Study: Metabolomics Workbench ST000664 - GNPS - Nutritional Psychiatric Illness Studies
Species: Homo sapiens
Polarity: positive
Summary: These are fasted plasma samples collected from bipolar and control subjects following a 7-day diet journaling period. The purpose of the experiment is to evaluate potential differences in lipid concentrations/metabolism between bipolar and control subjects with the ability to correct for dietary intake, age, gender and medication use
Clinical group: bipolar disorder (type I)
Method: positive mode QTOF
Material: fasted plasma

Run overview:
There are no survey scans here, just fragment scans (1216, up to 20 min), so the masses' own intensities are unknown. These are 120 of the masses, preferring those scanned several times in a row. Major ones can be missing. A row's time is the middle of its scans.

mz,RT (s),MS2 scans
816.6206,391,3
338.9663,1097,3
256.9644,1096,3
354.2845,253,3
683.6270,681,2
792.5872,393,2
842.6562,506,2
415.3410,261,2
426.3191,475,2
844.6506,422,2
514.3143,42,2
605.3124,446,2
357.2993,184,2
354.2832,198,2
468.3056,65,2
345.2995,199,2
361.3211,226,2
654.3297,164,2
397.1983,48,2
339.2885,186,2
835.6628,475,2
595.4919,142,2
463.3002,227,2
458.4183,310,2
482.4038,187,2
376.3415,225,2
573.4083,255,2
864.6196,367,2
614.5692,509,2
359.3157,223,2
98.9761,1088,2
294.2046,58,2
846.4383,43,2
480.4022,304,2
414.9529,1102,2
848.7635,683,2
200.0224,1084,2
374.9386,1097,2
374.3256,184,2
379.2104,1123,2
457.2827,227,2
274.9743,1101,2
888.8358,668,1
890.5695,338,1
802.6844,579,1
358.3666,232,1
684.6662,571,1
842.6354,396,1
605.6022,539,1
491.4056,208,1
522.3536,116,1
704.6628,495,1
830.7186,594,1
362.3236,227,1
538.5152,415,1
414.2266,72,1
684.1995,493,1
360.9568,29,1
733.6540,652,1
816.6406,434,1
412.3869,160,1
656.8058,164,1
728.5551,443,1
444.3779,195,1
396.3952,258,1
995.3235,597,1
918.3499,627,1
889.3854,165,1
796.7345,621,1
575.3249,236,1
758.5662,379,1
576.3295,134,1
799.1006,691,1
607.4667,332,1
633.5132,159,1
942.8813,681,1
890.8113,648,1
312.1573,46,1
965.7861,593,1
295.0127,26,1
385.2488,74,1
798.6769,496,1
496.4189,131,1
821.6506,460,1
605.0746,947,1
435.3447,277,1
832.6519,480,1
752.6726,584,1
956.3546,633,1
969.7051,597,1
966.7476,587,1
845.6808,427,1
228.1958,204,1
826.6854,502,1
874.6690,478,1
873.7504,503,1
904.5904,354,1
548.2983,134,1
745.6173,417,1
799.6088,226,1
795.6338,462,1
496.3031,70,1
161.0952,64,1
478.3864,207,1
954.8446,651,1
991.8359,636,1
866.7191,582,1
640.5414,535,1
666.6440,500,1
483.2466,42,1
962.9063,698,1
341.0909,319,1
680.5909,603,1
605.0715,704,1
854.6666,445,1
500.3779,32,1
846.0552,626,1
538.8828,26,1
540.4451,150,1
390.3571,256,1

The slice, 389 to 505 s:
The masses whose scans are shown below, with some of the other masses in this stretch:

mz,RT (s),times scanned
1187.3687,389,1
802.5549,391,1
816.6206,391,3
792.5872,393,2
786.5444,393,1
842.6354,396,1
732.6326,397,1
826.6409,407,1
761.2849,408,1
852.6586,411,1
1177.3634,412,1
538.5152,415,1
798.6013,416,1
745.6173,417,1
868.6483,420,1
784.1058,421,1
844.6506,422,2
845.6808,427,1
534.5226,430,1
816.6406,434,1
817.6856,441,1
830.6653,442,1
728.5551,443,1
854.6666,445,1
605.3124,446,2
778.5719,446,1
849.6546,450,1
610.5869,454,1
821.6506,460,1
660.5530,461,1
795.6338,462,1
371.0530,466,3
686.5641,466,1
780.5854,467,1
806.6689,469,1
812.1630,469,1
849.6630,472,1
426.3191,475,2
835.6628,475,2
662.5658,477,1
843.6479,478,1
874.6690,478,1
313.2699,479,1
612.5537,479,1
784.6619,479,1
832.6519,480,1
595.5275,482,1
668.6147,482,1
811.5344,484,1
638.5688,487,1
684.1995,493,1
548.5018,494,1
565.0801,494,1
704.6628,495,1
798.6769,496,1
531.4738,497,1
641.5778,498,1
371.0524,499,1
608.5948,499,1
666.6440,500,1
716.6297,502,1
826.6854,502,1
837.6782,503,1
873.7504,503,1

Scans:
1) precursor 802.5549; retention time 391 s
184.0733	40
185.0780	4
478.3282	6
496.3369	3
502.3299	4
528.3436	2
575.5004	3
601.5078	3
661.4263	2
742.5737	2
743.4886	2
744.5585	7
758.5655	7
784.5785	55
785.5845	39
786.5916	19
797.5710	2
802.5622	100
Best ion formula, uncertain: C43H81NO10P+.

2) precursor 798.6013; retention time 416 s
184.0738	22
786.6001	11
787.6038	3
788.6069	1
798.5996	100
Ion formula C45H85NO8P+; adduct and structure open. (p = 0.97). Likely class: Glycerophospholipids.
Annotated peaks: 184.0738 C5H15NO4P+ | 798.5996 precursor

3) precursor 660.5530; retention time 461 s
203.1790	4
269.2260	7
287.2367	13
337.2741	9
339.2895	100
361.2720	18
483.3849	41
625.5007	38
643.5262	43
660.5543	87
Ion formula C41H74NO5+; adduct and structure open. (p = 1.00). Likely class: Glycerolipids.
Annotated peaks: 269.2260 C20H29+ | 287.2367 C20H31O+ | 337.2741 C21H37O3+ | 339.2895 C21H39O3+ | 361.2720 C23H37O3+ | 643.5262 C41H71O5+ | 660.5543 precursor

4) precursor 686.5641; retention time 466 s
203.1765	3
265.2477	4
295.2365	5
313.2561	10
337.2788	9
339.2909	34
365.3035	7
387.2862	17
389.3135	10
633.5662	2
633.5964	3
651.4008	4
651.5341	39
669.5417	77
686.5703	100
Likely formula C43H72O5 ([M+NH4]+, ion C43H76NO5+). (p = 0.97). Likely class: Glycerolipids.
Annotated peaks: 337.2788 C24H35N+• | 339.2909 C21H39O3+ | 365.3035 C23H41O3+ | 651.5341 C43H71O4+ | 669.5417 C43H73O5+ | 686.5703 precursor

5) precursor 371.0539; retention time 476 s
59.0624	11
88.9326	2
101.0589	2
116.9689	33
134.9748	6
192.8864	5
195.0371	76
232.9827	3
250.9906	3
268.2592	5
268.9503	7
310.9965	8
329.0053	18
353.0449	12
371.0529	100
Reads as metal adduct ion. (p = 0.78)

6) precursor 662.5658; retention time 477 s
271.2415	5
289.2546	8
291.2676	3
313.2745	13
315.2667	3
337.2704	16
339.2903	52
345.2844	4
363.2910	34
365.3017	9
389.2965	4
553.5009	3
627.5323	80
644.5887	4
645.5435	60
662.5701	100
[M+NH4]+ of DG 18:1_20:3, C41H72O5 (rule-based lipid annotation). Chain lengths come from the fragments; sn-positions and double-bond positions are open.
Annotated peaks: 271.2415 C20H31+ | 289.2546 C20H33O+ | 313.2745 C19H37O3+ | 339.2903 C21H39O3+ | 363.2910 C23H39O3+ | 627.5323 C41H71O4+ | 645.5435 C41H73O5+ | 662.5701 precursor

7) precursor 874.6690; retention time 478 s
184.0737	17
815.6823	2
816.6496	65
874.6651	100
Best ion formula, uncertain: C52H93NO7P+.

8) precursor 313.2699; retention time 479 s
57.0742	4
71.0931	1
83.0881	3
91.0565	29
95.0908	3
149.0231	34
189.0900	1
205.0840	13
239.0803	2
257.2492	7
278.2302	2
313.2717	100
Best ion formula, uncertain: C19H37O3+. A better scan would help confirm this.

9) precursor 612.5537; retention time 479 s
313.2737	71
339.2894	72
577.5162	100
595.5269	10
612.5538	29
The fragments point to diacylglycerol: DG 16:0_18:1, C37H70O5, [M+NH4]+.
Annotated peaks: 313.2737 C19H37O3+ | 339.2894 C21H39O3+ | 577.5162 C37H69O4+ | 595.5269 C37H71O5+ | 612.5538 precursor

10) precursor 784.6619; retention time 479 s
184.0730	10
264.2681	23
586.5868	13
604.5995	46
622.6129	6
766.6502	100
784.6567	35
Ion formula C46H90NO8+; adduct and structure open.

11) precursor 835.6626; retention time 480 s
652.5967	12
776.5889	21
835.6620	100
Lipid SM 42:2;O2 (C47H93N2O6P, [M+Na]+); chains and positions are not fixed. (p = 0.95).
Annotated peaks: 776.5889 C44H84NNaO6P+ | 835.6620 precursor

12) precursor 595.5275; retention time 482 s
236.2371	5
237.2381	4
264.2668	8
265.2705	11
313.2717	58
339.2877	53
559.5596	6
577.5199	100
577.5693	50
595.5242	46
Elutes with scan 9, and the two masses fit one molecule, C37H70O5, as [M+NH4]+ there and [M+H]+ here. So this ion is probably C37H71O5+.
Annotated peaks: 339.2877 C21H39O3+ | 577.5199 C37H69O4+ | 595.5242 precursor

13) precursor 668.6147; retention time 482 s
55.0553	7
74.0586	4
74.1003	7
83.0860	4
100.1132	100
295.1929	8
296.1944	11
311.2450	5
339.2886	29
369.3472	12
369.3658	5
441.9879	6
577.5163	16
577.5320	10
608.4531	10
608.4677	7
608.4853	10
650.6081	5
Best ion formula, uncertain: C41H82NO5+. (p = 0.88).
Annotated peaks: 55.0553 C4H7+ | 83.0860 C6H11+ | 339.2886 C21H39O3+ | 650.6081 C41H80NO4+

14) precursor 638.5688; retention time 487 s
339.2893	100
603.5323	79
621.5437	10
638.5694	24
[M+NH4]+ of DG 18:1_18:1, C39H72O5 (rule-based lipid annotation).
Annotated peaks: 339.2893 C21H39O3+ | 603.5323 C39H71O4+ | 621.5437 C39H73O5+ | 638.5694 precursor

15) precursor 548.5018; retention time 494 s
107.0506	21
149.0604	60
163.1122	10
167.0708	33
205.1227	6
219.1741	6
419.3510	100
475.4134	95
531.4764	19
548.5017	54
Ion formula C35H66NO3+; adduct and structure open. (p = 1.00).
Annotated peaks: 149.0604 C9H9O2+ | 163.1122 C11H15O+ | 167.0708 C9H11O3+ | 205.1227 C13H17O2+ | 219.1741 C15H23O+ | 419.3510 C27H47O3+ | 475.4134 C31H55O3+ | 531.4764 C35H63O3+ | 548.5017 precursor

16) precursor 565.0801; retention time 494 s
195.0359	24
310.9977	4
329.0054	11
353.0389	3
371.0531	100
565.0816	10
Tentative formulas, best first: C27H22N2O8PS+, score 0.12.

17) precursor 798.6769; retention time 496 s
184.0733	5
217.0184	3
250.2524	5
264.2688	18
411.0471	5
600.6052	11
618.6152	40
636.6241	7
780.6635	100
Ion formula C47H92NO8+; adduct and structure open.

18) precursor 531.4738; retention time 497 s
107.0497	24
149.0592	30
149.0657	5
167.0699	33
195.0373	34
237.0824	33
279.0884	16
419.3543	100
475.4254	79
Likely Irganox 1076, CCCCCCCCCCCCCCCCCCOC(=O)CCc1cc(C(C)(C)C)c(O)c(C(C)(C)C)c1 or a close isomer (C35H62O3, [M+H]+). (p = 0.71). Likely class: Fatty Acyls. A better scan would help confirm this.
Annotated peaks: 107.0497 C7H7O+ | 149.0592 C9H9O2+ | 167.0699 C9H11O3+ | 419.3543 C27H47O3+

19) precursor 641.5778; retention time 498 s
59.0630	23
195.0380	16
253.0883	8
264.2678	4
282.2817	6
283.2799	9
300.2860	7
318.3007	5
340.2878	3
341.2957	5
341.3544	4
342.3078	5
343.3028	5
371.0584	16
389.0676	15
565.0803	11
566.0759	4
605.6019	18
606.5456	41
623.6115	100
Best ion formula, uncertain: C38H77N2O5+.

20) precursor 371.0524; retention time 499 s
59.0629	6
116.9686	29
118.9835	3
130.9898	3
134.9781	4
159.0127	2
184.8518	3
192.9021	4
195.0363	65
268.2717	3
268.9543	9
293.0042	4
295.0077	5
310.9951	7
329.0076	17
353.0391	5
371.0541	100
Reads as metal adduct ion. (p = 0.78)

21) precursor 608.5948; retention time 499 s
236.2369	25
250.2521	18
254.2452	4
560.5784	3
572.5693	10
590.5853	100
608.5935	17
Tentatively the lipid Cer 39:1;O2 (C39H77NO3, [M+H]+). (p = 0.62).
Annotated peaks: 236.2369 C16H30N+ | 250.2521 C17H32N+ | 590.5853 C39H76NO2+ | 608.5935 precursor

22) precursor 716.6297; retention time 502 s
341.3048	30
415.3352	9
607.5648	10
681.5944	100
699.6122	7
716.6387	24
Ion formula C42H86NO7+; adduct and structure open.

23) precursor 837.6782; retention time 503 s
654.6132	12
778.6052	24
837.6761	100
Lipid SM 42:1;O2 (C47H95N2O6P, [M+Na]+); chains and positions are not fixed. (p = 0.94).
Annotated peaks: 778.6052 C44H86NNaO6P+ | 837.6761 precursor

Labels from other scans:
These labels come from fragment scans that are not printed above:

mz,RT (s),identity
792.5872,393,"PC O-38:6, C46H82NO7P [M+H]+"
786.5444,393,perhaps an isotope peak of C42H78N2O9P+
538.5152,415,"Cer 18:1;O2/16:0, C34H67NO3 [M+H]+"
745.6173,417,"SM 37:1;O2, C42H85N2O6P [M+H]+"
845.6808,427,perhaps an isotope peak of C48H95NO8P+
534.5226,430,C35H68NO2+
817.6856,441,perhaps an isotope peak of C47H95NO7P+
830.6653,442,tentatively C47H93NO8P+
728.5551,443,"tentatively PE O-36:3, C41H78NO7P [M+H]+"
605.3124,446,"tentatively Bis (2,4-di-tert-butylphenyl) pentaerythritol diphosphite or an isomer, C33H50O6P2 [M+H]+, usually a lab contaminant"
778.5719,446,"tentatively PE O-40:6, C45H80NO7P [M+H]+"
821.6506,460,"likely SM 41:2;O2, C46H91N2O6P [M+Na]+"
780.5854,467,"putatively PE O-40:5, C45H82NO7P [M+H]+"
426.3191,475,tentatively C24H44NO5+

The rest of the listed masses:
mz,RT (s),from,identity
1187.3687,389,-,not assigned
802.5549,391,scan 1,tentatively C43H81NO10P+
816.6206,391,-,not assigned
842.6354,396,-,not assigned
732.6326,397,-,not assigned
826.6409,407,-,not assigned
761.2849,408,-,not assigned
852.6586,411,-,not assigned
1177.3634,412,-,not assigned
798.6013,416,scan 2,C45H85NO8P+
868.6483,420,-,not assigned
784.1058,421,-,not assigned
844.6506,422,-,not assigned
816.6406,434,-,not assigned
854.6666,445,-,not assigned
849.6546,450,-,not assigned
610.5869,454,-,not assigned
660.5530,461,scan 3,C41H74NO5+
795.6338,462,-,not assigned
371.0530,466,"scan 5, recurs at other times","probably a metal adduct ion (perhaps background, or a peak's tail)"
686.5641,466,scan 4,probably C43H72O5 [M+NH4]+
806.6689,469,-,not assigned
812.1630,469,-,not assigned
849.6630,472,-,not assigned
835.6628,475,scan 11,"SM 42:2;O2, C47H93N2O6P [M+Na]+"
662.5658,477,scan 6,"DG 18:1_20:3, C41H72O5 [M+NH4]+"
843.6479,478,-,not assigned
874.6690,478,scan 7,tentatively C52H93NO7P+
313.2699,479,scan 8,tentatively C19H37O3+
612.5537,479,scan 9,"DG 16:0_18:1, C37H70O5 [M+NH4]+"
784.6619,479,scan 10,probably C46H90NO8+
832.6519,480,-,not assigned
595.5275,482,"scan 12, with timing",probably [M+H]+ of the molecule that gives 612.5537 (DG 16:0_18:1)
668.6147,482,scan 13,tentatively C41H82NO5+
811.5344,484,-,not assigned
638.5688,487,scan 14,"DG 18:1_18:1, C39H72O5 [M+NH4]+"
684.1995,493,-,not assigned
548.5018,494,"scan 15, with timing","probably [M+NH4]+ of the molecule that gives 531.4738 (likely Irganox 1076 or an isomer), usually a lab contaminant"
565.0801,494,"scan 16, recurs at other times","not assigned (perhaps background, or a peak's tail)"
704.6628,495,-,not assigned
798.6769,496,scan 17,probably C47H92NO8+
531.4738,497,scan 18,"likely Irganox 1076 or an isomer, C35H62O3 [M+H]+, usually a lab contaminant"
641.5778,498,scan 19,tentatively C38H77N2O5+
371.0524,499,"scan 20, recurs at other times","probably a metal adduct ion (perhaps background, or a peak's tail)"
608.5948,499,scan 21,"tentatively Cer 39:1;O2, C39H77NO3 [M+H]+"
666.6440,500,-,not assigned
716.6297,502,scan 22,probably C42H86NO7+
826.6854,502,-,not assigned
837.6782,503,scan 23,"SM 42:1;O2, C47H95N2O6P [M+Na]+"
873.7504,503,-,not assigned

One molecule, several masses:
- At 479 s, 2 masses probably come from one molecule, DG 16:0_18:1 (C37H70O5): 612.5537 [M+NH4]+ and 595.5275 [M+H]+.
- At 497 s, 2 masses probably come from one molecule, likely Irganox 1076 or an isomer (C35H62O3), usually a lab contaminant: 531.4738 [M+H]+ and 548.5018 [M+NH4]+.